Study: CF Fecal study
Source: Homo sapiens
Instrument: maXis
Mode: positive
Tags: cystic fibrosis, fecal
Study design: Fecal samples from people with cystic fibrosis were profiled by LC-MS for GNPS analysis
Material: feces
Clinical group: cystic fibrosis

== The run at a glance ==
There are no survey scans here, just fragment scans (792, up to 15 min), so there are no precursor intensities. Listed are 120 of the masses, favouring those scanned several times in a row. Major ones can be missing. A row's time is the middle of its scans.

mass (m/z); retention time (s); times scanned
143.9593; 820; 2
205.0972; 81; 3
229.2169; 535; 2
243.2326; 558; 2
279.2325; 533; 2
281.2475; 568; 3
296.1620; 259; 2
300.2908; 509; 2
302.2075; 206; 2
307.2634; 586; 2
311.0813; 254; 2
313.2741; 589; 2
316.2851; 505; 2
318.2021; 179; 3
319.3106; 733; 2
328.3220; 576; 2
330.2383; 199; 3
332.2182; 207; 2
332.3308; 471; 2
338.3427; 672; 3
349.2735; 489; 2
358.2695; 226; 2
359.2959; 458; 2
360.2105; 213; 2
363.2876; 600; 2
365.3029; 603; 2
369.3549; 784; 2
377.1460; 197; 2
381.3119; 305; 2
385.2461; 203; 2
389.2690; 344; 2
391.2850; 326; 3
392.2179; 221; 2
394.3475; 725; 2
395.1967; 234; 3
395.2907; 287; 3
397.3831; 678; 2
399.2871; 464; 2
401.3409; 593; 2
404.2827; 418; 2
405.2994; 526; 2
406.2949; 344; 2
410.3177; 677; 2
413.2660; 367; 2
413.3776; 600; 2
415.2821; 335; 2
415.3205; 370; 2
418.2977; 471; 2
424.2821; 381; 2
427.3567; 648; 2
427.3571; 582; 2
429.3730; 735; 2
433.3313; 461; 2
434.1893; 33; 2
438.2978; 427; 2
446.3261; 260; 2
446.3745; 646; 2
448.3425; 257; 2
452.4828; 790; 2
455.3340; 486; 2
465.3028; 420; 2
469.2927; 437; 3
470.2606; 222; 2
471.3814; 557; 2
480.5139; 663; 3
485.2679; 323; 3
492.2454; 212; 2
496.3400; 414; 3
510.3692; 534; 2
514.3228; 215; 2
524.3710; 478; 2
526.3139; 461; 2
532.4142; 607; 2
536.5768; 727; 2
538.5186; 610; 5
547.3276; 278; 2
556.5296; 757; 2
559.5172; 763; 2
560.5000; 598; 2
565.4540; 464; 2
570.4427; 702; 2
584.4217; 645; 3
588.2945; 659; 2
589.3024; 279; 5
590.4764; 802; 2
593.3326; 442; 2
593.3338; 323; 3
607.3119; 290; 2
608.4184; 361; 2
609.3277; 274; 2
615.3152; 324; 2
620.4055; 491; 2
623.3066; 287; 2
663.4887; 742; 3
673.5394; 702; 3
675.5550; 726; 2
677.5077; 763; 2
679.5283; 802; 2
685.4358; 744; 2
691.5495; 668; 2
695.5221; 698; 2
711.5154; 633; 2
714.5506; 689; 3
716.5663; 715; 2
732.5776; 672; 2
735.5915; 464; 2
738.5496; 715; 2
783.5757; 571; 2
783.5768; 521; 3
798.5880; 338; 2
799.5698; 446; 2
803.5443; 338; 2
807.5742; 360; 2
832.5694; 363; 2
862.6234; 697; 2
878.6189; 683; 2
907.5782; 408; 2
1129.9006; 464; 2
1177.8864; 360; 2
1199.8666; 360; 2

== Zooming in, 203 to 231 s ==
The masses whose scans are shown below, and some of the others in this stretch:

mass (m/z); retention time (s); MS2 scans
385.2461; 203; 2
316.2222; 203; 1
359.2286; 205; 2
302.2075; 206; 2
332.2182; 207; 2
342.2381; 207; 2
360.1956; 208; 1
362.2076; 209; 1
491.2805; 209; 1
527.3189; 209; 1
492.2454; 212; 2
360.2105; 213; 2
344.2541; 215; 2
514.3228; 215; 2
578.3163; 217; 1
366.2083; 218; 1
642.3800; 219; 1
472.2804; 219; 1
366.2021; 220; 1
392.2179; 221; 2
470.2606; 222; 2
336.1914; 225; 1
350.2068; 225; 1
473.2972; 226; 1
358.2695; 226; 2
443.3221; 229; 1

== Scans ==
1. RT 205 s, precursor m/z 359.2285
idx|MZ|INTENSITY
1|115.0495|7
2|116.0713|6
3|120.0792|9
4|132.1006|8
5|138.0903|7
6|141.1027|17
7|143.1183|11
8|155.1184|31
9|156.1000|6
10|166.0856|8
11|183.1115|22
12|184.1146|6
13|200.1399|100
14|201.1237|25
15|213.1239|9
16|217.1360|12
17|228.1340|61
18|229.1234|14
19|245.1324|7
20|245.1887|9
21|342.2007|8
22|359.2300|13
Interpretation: Ion C16H31N4O5+, likely [M+H]+ of C16H30N4O5; structure open. Likely class: Polypeptides.
Annotated peaks: 115.0495 C4H7N2O2+; 116.0713 C5H10NO2+; 141.1027 C7H13N2O+; 143.1183 C7H15N2O+; 155.1184 C8H15N2O+; 166.0856 C9H12NO2+; 200.1399 C9H18N3O2+; 201.1237 C9H17N2O3+; 213.1239 C10H17N2O3+; 228.1340 C10H18N3O3+; 342.2007 C16H28N3O5+ loss of NH3; 359.2300 precursor
Chance of each structure for C16H30N4O5 [M+H]+: Asn-Ile-Ile, CCC(C)C(NC(=O)C(NC(=O)C(N)CC(N)=O)C(C)CC)C(=O)O (7%); Asn-Leu-Leu, CC(C)CC(NC(=O)C(CC(C)C)NC(=O)C(N)CC(N)=O)C(=O)O (5%); something else (88%)

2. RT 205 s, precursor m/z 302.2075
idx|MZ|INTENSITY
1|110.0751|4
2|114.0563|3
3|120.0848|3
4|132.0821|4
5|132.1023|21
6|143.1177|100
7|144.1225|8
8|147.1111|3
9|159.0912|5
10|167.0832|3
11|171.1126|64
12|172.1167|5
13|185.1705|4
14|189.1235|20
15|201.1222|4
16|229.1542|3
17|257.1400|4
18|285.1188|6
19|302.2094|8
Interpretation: Ion C14H28N3O4+, likely [M+H]+ of C14H27N3O4; structure open.
Annotated peaks: 132.1023 C6H14NO2+; 143.1177 C7H15N2O+; 159.0912 C10H11N2+; 171.1126 C8H15N2O2+; 189.1235 C8H17N2O3+; 302.2094 precursor
Chance of each structure for C14H27N3O4 [M+H]+: Gly-Leu-Leu, CC(C)CC(NC(=O)C(CC(C)C)NC(=O)CN)C(=O)O (7%); Gly-Leu-Ile, CCC(C)C(NC(=O)C(CC(C)C)NC(=O)CN)C(=O)O (6%); CC(C)CC(N)C(=O)NCC(=O)NC(CC(C)C)C(=O)O (5%); something else (82%)

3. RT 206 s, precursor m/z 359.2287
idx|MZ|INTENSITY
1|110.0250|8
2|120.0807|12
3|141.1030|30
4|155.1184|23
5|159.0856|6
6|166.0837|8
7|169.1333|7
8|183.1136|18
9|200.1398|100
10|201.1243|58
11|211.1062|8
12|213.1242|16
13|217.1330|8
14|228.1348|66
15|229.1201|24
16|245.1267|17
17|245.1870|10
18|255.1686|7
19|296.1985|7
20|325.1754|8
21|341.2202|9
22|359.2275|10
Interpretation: Ion C16H31N4O5+, likely [M+H]+ of C16H30N4O5; structure open. Likely class: Polypeptides.
Annotated peaks: 120.0807 C8H10N+; 141.1030 C7H13N2O+; 155.1184 C8H15N2O+; 169.1333 C9H17N2O+; 183.1136 C9H15N2O2+; 200.1398 C9H18N3O2+; 213.1242 C10H17N2O3+; 217.1330 C13H17N2O+; 228.1348 C10H18N3O3+; 229.1201 C13H15N3O+•; 359.2275 precursor
Chance of each structure for C16H30N4O5 [M+H]+: Asn-Ile-Ile, CCC(C)C(NC(=O)C(NC(=O)C(N)CC(N)=O)C(C)CC)C(=O)O (7%); Asn-Leu-Leu, CC(C)CC(NC(=O)C(CC(C)C)NC(=O)C(N)CC(N)=O)C(=O)O (5%); something else (88%)

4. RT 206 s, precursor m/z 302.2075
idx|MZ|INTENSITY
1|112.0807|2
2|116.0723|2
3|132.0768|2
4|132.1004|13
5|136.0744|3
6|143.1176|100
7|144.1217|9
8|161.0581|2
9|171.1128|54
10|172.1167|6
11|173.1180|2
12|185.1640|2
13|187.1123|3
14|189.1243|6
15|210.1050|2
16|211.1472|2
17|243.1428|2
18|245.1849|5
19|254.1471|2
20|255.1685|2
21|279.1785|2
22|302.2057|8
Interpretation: Ion C14H28N3O4+, likely [M+H]+ of C14H27N3O4; structure open.
Annotated peaks: 143.1176 C7H15N2O+; 171.1128 C8H15N2O2+; 245.1849 C12H25N2O3+ loss of C2H3NO; 302.2057 precursor
Chance of each structure for C14H27N3O4 [M+H]+: Gly-Leu-Leu, CC(C)CC(NC(=O)C(CC(C)C)NC(=O)CN)C(=O)O (7%); Gly-Leu-Ile, CCC(C)C(NC(=O)C(CC(C)C)NC(=O)CN)C(=O)O (6%); CC(C)CC(N)C(=O)NCC(=O)NC(CC(C)C)C(=O)O (5%); something else (82%)

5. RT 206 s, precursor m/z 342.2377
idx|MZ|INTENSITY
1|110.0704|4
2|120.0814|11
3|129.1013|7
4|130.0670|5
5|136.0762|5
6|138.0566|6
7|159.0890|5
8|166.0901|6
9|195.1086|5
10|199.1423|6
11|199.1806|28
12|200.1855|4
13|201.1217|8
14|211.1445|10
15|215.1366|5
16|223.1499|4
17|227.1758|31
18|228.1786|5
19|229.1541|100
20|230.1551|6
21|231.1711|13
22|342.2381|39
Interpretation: [M+H]+ of C17H31N3O4; probably diprotin A, CCC(C)C(N)C(=O)N1CCCC1C(=O)NC(C(=O)O)C(C)CC or a near isomer. Likely class: Carboxylic acids and derivatives.
Annotated peaks: 110.0704 C5H8N3+; 120.0814 C8H10N+; 129.1013 C6H13N2O+; 136.0762 C8H10NO+; 199.1806 C11H23N2O+; 211.1445 C11H19N2O2+; 227.1758 C12H23N2O2+; 229.1541 C11H21N2O3+; 231.1711 C11H23N2O3+; 342.2381 precursor
Chance of each structure for C17H31N3O4 [M+H]+: diprotin A, CCC(C)C(N)C(=O)N1CCCC1C(=O)NC(C(=O)O)C(C)CC (30%); Leu-Pro-Ile, CCC(C)C(NC(=O)C1CCCN1C(=O)C(N)CC(C)C)C(=O)O (6%); Ile-Pro-Leu, CCC(C)C(N)C(=O)N1CCCC1C(=O)NC(CC(C)C)C(=O)O (4%); Leu-Pro-Leu, CC(C)CC(N)C(=O)N1CCCC1C(=O)NC(CC(C)C)C(=O)O (3%); something else (57%)

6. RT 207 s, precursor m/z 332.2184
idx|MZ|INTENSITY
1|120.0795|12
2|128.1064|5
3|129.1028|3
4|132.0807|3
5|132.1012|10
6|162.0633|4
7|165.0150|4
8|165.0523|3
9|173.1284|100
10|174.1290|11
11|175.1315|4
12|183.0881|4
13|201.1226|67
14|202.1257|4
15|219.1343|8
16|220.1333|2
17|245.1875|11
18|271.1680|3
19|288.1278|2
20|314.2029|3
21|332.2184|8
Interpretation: Ion C15H30N3O5+, likely [M+H]+ of C15H29N3O5; structure open.
Annotated peaks: 128.1064 C7H14NO+; 132.1012 C6H14NO2+; 173.1284 C8H17N2O2+; 201.1226 C9H17N2O3+; 219.1343 C9H19N2O4+; 332.2184 precursor
Chance of each structure for C15H29N3O5 [M+H]+: Ser-Leu-Leu, CC(C)CC(NC(=O)C(CC(C)C)NC(=O)C(N)CO)C(=O)O (23%); Ser-Leu-Ile, CCC(C)C(NC(=O)C(CC(C)C)NC(=O)C(N)CO)C(=O)O (9%); Ser-Ile-Leu, CCC(C)C(NC(=O)C(N)CO)C(=O)NC(CC(C)C)C(=O)O (7%); Ser-Ile-Ile, CCC(C)C(NC(=O)C(NC(=O)C(N)CO)C(C)CC)C(=O)O (5%); something else (56%)

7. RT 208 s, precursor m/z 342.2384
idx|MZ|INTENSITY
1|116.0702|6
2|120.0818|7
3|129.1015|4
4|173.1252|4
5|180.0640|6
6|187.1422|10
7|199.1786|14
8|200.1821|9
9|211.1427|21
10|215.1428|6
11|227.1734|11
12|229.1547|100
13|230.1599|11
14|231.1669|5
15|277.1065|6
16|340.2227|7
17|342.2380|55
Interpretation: [M+H]+ of C17H31N3O4; a weak lead is diprotin A, CCC(C)C(N)C(=O)N1CCCC1C(=O)NC(C(=O)O)C(C)CC or something close to it. This scan alone may not settle the call.
Annotated peaks: 116.0702 C5H10NO2+; 129.1015 C6H13N2O+; 215.1428 C15H19O+; 229.1547 C11H21N2O3+; 342.2380 precursor
Chance of each structure for C17H31N3O4 [M+H]+: diprotin A, CCC(C)C(N)C(=O)N1CCCC1C(=O)NC(C(=O)O)C(C)CC (14%); something else (86%)

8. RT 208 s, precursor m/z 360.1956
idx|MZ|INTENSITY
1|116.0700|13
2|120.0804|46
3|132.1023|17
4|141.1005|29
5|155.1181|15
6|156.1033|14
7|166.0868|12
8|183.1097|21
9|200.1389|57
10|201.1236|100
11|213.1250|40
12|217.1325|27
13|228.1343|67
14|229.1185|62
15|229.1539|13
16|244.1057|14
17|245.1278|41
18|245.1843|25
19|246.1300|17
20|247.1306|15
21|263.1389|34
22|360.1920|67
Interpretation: Tentative formulas, best first: C16H30N3O4S+, score 0.23. Low-mass fragments fit 166.0868 C9H12NO2+, 155.1181 C8H15N2O+, 132.1023 C6H14NO2+, 120.0804 C8H10N+, 116.0700 C5H10NO2+. Commonly read as 120.0804 (phenylalanine immonium), though other structures fit.

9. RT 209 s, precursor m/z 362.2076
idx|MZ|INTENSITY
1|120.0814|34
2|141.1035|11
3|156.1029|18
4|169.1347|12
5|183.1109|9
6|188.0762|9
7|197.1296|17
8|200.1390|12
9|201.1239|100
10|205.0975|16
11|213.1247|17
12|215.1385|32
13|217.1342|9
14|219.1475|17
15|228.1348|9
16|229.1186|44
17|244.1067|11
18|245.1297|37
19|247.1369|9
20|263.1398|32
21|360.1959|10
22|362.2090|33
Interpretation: Low-mass fragments fit 120.0814 C8H10N+. Commonly read as 120.0814 (phenylalanine immonium), though other structures fit.

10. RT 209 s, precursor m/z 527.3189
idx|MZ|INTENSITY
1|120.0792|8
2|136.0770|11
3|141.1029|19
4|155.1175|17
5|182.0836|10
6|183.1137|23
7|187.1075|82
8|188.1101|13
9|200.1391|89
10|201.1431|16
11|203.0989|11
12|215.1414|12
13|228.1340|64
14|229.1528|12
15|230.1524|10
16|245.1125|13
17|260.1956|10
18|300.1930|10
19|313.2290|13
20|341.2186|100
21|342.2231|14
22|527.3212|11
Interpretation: Ion C24H43N6O7+, likely [M+H]+ of C24H42N6O7; structure open. Likely class: Polypeptides.
Annotated peaks: 141.1029 C7H13N2O+; 155.1175 C8H15N2O+; 187.1075 C8H15N2O3+; 200.1391 C9H18N3O2+; 215.1414 C13H17N3+•; 228.1340 C10H18N3O3+; 230.1524 C13H18N4+•; 245.1125 C10H17N2O5+; 341.2186 C16H29N4O4+; 527.3212 precursor

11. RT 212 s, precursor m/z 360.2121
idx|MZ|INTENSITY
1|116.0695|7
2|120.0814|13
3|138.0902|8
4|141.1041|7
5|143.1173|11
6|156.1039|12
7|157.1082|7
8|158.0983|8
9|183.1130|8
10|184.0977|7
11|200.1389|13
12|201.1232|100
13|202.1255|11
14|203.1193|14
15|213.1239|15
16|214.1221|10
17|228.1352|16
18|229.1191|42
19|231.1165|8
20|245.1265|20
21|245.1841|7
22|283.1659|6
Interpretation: Tentative composition C16H30N3O6+.
Annotated peaks: 116.0695 C5H10NO2+; 120.0814 C8H10N+; 143.1173 C7H15N2O+; 183.1130 C9H15N2O2+; 200.1389 C9H18N3O2+; 201.1232 C9H17N2O3+; 213.1239 C10H17N2O3+; 214.1221 C14H16NO+; 229.1191 C10H17N2O4+; 283.1659 C14H23N2O4+ loss of C2H7NO2
Chance of each structure for C16H29N3O6 [M+H]+: Asp-Ile-Leu, CCC(C)C(NC(=O)C(N)CC(=O)O)C(=O)NC(CC(C)C)C(=O)O (15%); Asp-Ile-Ile, CCC(C)C(NC(=O)C(NC(=O)C(N)CC(=O)O)C(C)CC)C(=O)O (15%); Asp-Leu-Leu, CC(C)CC(NC(=O)C(CC(C)C)NC(=O)C(N)CC(=O)O)C(=O)O (8%); Asp-Leu-Ile, CCC(C)C(NC(=O)C(CC(C)C)NC(=O)C(N)CC(=O)O)C(=O)O (6%); Leu-Asp-Ile, CCC(C)C(NC(=O)C(CC(=O)O)NC(=O)C(N)CC(C)C)C(=O)O (4%); something else (52%)

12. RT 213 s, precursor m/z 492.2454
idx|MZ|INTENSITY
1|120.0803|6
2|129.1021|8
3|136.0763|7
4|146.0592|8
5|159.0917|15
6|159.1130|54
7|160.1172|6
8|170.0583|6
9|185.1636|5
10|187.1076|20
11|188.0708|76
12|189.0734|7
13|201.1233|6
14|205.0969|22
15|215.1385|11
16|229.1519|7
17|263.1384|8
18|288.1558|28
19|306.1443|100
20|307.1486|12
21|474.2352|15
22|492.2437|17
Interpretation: Ion C23H34N5O7+, likely [M+H]+ of C23H33N5O7; structure open.
Annotated peaks: 120.0803 C8H10N+; 129.1021 C6H13N2O+; 136.0763 C8H10NO+; 146.0592 C9H8NO+; 159.0917 C10H11N2+; 159.1130 C7H15N2O2+; 187.1076 C8H15N2O3+; 188.0708 C11H10NO2+; 201.1233 C9H17N2O3+; 205.0969 C11H13N2O2+; 215.1385 C10H19N2O3+; 263.1384 C14H19N2O3+; 288.1558 C12H22N3O5+; 306.1443 C15H20N3O4+; 474.2352 C23H32N5O6+ loss of H2O; 492.2437 precursor
Chance of each structure for C23H33N5O7 [M+H]+: CC(C)C(NC(=O)C(N)CO)C(=O)NC(C(=O)NC(Cc1c[nH]c2ccccc12)C(=O)O)C(C)O (in silico) (18%); something else (82%)

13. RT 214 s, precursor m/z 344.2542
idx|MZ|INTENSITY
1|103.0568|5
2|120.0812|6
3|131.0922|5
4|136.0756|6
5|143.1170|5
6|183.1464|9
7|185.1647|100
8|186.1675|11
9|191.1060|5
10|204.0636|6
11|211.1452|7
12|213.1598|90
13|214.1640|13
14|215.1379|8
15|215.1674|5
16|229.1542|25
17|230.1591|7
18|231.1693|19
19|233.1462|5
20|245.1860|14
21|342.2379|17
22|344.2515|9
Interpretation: Ion C17H34N3O4+, likely [M+H]+ of C17H33N3O4; structure open. Likely class: Polypeptides.
Annotated peaks: 120.0812 C8H10N+; 136.0756 C8H10NO+; 143.1170 C7H15N2O+; 185.1647 C10H21N2O+; 213.1598 C11H21N2O2+; 215.1379 C10H19N2O3+; 229.1542 C11H21N2O3+; 231.1693 C11H23N2O3+; 245.1860 C12H25N2O3+ loss of C5H9NO; 344.2515 precursor

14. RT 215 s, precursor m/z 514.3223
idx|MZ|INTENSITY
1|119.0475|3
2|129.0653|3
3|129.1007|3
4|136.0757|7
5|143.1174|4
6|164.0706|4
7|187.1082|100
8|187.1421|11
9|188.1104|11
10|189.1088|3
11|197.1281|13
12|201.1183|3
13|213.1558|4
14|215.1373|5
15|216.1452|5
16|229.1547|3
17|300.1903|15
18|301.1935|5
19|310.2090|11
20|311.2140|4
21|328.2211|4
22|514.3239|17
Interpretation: Ion C24H44N5O7+, likely [M+H]+ of C24H43N5O7; structure open.
Annotated peaks: 136.0757 C8H10NO+; 143.1174 C7H15N2O+; 164.0706 C9H10NO2+; 187.1082 C8H15N2O3+; 197.1281 C10H17N2O2+; 216.1452 C8H18N5O2+; 300.1903 C14H26N3O4+; 310.2090 C11H28N5O5+; 514.3239 precursor

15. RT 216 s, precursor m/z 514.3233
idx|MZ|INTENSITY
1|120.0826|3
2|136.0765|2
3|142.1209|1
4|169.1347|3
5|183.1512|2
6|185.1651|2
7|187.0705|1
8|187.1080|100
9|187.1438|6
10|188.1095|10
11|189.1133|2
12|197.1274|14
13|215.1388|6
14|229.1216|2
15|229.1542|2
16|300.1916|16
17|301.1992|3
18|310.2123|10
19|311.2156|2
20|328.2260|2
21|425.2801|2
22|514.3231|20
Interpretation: Ion C24H44N5O7+, likely [M+H]+ of C24H43N5O7; structure open.
Annotated peaks: 187.1080 C8H15N2O3+; 187.1438 C9H19N2O2+; 197.1274 C10H17N2O2+; 215.1388 C10H19N2O3+; 300.1916 C14H26N3O4+; 310.2123 C16H28N3O3+; 514.3231 precursor

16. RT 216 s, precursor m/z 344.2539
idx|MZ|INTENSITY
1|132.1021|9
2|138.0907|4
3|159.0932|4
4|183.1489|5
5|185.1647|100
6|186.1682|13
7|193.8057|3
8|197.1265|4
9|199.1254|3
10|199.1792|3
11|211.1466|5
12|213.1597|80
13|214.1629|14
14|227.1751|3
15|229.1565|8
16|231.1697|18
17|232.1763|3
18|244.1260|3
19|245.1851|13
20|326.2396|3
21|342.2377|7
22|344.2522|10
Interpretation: [M+H]+ of C17H33N3O4; a weak lead is Ile-Val-Leu, CCC(C)C(N)C(=O)NC(C(=O)NC(CC(C)C)C(=O)O)C(C)C or something close to it.
Annotated peaks: 132.1021 C6H14NO2+; 183.1489 C10H19N2O+; 185.1647 C10H21N2O+; 213.1597 C11H21N2O2+; 231.1697 C11H23N2O3+; 245.1851 C12H25N2O3+ loss of C5H9NO; 344.2522 precursor

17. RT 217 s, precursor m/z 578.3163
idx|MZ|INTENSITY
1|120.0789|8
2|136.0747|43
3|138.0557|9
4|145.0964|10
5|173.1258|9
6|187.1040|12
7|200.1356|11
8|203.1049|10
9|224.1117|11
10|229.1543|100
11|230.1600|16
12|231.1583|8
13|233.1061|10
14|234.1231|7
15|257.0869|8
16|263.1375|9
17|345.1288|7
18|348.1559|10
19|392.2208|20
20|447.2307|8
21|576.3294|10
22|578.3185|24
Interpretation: Low-mass fragments fit 145.0964 C6H13N2O2+.

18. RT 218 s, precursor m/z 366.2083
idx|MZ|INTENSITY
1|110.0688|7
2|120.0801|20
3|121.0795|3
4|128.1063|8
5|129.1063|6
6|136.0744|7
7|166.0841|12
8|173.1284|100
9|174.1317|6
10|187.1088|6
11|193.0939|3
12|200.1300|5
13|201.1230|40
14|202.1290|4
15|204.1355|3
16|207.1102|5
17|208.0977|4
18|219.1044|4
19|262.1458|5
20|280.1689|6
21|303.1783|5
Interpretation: Low-mass fragments fit 120.0801 C8H10N+. Commonly read as 120.0801 (phenylalanine immonium), though other structures fit.

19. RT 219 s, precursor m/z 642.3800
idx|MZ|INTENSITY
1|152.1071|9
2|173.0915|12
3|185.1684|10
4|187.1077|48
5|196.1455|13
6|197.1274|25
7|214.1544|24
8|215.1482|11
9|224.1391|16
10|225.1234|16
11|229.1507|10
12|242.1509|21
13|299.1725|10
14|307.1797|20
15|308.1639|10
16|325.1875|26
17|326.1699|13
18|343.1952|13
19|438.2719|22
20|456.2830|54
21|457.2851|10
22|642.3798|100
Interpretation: Ion C29H52N7O9+, likely [M+H]+ of C29H51N7O9; structure open.
Annotated peaks: 152.1071 C9H14NO+; 173.0915 C7H13N2O3+; 187.1077 C8H15N2O3+; 197.1274 C10H17N2O2+; 214.1544 C10H20N3O2+; 224.1391 C11H18N3O2+; 225.1234 C11H17N2O3+; 307.1797 C20H23N2O+; 308.1639 C20H22NO2+; 325.1875 C15H25N4O4+; 326.1699 C15H24N3O5+; 343.1952 C14H31O9+; 438.2719 C21H36N5O5+; 642.3798 precursor

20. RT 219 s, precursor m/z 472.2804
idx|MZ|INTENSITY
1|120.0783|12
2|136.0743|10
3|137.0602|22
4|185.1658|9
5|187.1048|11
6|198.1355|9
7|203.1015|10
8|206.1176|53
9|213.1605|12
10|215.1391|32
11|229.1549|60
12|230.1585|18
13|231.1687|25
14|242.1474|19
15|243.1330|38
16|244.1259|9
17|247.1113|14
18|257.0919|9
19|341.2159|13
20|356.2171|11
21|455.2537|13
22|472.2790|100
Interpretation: Neutral losses: NH3 to 455.2537. Low-mass fragments fit 137.0602 C8H9O2+.

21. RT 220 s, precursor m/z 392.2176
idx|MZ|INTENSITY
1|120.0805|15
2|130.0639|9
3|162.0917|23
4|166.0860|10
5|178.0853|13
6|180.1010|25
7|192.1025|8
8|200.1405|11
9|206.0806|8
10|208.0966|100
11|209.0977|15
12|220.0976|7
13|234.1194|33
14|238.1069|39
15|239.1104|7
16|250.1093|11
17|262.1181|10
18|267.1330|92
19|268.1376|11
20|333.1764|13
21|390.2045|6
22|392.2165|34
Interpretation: Tentative formulas, best first: C20H30N3O5+, score 0.24. Low-mass fragments fit 120.0805 C8H10N+.

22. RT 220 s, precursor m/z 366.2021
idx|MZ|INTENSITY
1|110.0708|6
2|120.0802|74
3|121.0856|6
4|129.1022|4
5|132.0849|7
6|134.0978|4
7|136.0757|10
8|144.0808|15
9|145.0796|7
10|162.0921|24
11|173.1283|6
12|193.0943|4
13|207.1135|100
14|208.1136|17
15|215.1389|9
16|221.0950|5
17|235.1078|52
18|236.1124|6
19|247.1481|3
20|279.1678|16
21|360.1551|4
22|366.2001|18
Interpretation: Ion C18H28N3O5+, likely [M+H]+ of C18H27N3O5; structure open. Likely class: Polypeptides.
Annotated peaks: 110.0708 C5H8N3+; 120.0802 C8H10N+; 129.1022 C6H13N2O+; 136.0757 C8H10NO+; 144.0808 C10H10N+; 162.0921 C10H12NO+; 173.1283 C8H17N2O2+; 207.1135 C11H15N2O2+; 215.1389 C10H19N2O3+; 221.0950 C16H13O+; 235.1078 C12H15N2O3+; 366.2001 precursor
Chance of each structure for C18H27N3O5 [M+H]+: Ser-Phe-Leu, CC(C)CC(NC(=O)C(Cc1ccccc1)NC(=O)C(N)CO)C(=O)O (20%); Ser-Phe-Ile, CCC(C)C(NC(=O)C(Cc1ccccc1)NC(=O)C(N)CO)C(=O)O (14%); something else (66%)

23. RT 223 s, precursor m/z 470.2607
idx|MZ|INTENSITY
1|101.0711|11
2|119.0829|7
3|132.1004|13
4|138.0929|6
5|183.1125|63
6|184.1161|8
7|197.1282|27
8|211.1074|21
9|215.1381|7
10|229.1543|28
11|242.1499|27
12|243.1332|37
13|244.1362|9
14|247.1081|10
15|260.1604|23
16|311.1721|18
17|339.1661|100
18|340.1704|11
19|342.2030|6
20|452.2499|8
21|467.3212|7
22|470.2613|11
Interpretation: Ion C21H36N5O7+, likely [M+H]+ of C21H35N5O7; structure open. Likely class: Polypeptides.
Annotated peaks: 101.0711 C4H9N2O+; 183.1125 C9H15N2O2+; 197.1282 C10H17N2O2+; 211.1074 C10H15N2O3+; 215.1381 C10H19N2O3+; 229.1543 C11H21N2O3+; 242.1499 C11H20N3O3+; 243.1332 C11H19N2O4+; 247.1081 C13H15N2O3+; 260.1604 C11H22N3O4+; 311.1721 C14H23N4O4+; 339.1661 C15H23N4O5+; 342.2030 C16H28N3O5+; 452.2499 C21H34N5O6+ loss of H2O; 470.2613 precursor
Chance of each structure for C21H35N5O7 [M+H]+: CC(C)CC(NC(=O)C(CCC(N)=O)NC(=O)C(NC(=O)C1CCC(=O)N1)C(C)C)C(=O)O (in silico) (12%); CCC(C)C(NC(=O)C(CCC(N)=O)NC(=O)C(NC(=O)C1CCC(=O)N1)C(C)C)C(=O)O (in silico) (7%); something else (81%)

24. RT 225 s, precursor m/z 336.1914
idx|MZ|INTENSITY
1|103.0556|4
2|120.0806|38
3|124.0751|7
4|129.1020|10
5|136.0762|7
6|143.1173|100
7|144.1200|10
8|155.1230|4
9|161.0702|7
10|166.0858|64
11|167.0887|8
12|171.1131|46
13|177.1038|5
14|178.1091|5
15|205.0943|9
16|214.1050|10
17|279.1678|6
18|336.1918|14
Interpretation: Ion C17H26N3O4+, likely [M+H]+ of C17H25N3O4; structure open.
Annotated peaks: 120.0806 C8H10N+; 124.0751 C7H10NO+; 129.1020 C6H13N2O+; 136.0762 C8H10NO+; 143.1173 C7H15N2O+; 161.0702 C9H9N2O+; 166.0858 C9H12NO2+; 171.1131 C8H15N2O2+; 336.1918 precursor
Chance of each structure for C17H25N3O4 [M+H]+: Gly-Leu-Phe, CC(C)CC(NC(=O)CN)C(=O)NC(Cc1ccccc1)C(=O)O (20%); Leu-Gly-Phe, CC(C)CC(N)C(=O)NCC(=O)NC(Cc1ccccc1)C(=O)O (5%); Val-Ala-Phe, CC(NC(=O)C(N)C(C)C)C(=O)NC(Cc1ccccc1)C(=O)O (4%); something else (71%)

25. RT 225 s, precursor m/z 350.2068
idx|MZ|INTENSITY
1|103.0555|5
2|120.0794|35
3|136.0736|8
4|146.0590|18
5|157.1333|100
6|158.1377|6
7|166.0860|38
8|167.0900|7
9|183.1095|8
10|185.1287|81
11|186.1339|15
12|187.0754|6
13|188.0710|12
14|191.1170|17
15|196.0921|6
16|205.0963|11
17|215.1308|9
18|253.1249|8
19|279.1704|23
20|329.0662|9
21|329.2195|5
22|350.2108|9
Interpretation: [M+H]+ of C18H27N3O4; a weak lead is Ala-Leu-Phe, CC(C)CC(NC(=O)C(C)N)C(=O)NC(Cc1ccccc1)C(=O)O or something close to it.
Annotated peaks: 146.0590 C9H8NO+; 157.1333 C8H17N2O+; 166.0860 C9H12NO2+; 185.1287 C9H17N2O2+; 187.0754 C12H11O2+; 188.0710 C11H10NO2+; 191.1170 C11H15N2O+; 205.0963 C11H13N2O2+; 279.1704 C15H23N2O3+ loss of C3H5NO; 350.2108 precursor
Chance of each structure for C18H27N3O4 [M+H]+: Ala-Leu-Phe, CC(C)CC(NC(=O)C(C)N)C(=O)NC(Cc1ccccc1)C(=O)O (28%); Ala-Ile-Phe, CCC(C)C(NC(=O)C(C)N)C(=O)NC(Cc1ccccc1)C(=O)O (7%); something else (65%)

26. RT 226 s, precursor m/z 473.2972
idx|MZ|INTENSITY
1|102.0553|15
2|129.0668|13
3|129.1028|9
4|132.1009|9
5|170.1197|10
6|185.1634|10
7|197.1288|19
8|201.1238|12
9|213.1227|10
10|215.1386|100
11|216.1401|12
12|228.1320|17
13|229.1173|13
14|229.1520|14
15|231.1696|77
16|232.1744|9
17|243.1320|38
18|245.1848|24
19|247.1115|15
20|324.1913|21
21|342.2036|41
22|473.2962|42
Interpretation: Ion C22H41N4O7+, likely [M+H]+ of C22H40N4O7; structure open.
Annotated peaks: 102.0553 C4H8NO2+; 129.0668 C5H9N2O2+; 129.1028 C6H13N2O+; 132.1009 C6H14NO2+; 197.1288 C10H17N2O2+; 201.1238 C9H17N2O3+; 213.1227 C10H17N2O3+; 215.1386 C10H19N2O3+; 229.1173 C10H17N2O4+; 231.1696 C11H23N2O3+; 245.1848 C12H25N2O3+; 247.1115 C18H15O+; 324.1913 C16H26N3O4+; 473.2962 precursor

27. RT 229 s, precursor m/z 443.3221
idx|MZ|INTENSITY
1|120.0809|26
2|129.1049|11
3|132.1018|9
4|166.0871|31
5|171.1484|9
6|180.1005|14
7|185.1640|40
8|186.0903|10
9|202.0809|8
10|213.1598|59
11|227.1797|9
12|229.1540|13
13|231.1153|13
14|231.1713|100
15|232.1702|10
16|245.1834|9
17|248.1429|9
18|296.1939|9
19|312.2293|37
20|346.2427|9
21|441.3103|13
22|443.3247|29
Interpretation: Tentative composition C22H43N4O5+. This scan alone may not settle the call.
Annotated peaks: 120.0809 C8H10N+; 132.1018 C6H14NO2+; 166.0871 C9H12NO2+; 171.1484 C9H19N2O+; 180.1005 C8H12N4O+•; 185.1640 C10H21N2O+; 213.1598 C11H21N2O2+; 227.1797 C17H23+; 229.1540 C11H21N2O3+; 232.1702 C15H22NO+; 443.3247 precursor

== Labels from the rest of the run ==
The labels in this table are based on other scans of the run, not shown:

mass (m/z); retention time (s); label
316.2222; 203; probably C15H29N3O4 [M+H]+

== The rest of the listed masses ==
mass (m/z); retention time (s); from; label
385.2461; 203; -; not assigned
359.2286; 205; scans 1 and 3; probably C16H30N4O5 [M+H]+
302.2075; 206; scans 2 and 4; probably C14H27N3O4 [M+H]+
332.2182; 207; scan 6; probably C15H29N3O5 [M+H]+
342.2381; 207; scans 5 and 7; likely diprotin A or an isomer, C17H31N3O4 [M+H]+
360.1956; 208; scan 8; not assigned
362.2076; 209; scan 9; not assigned
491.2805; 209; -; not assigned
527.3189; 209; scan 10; probably C24H42N6O7 [M+H]+
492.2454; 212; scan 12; probably C23H33N5O7 [M+H]+
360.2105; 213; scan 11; tentatively C16H30N3O6+
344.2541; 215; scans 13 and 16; tentatively Ile-Val-Leu or an isomer, C17H33N3O4 [M+H]+
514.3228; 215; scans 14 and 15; probably C24H43N5O7 [M+H]+
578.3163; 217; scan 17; not assigned
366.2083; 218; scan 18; not assigned
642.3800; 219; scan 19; probably C29H51N7O9 [M+H]+
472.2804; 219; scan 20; not assigned
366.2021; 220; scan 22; probably C18H27N3O5 [M+H]+
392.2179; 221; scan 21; not assigned
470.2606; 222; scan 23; probably C21H35N5O7 [M+H]+
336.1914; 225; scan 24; probably C17H25N3O4 [M+H]+
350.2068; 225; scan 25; tentatively Ala-Leu-Phe or an isomer, C18H27N3O4 [M+H]+
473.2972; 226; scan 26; probably C22H40N4O7 [M+H]+
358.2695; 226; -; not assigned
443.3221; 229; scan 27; tentatively C22H43N4O5+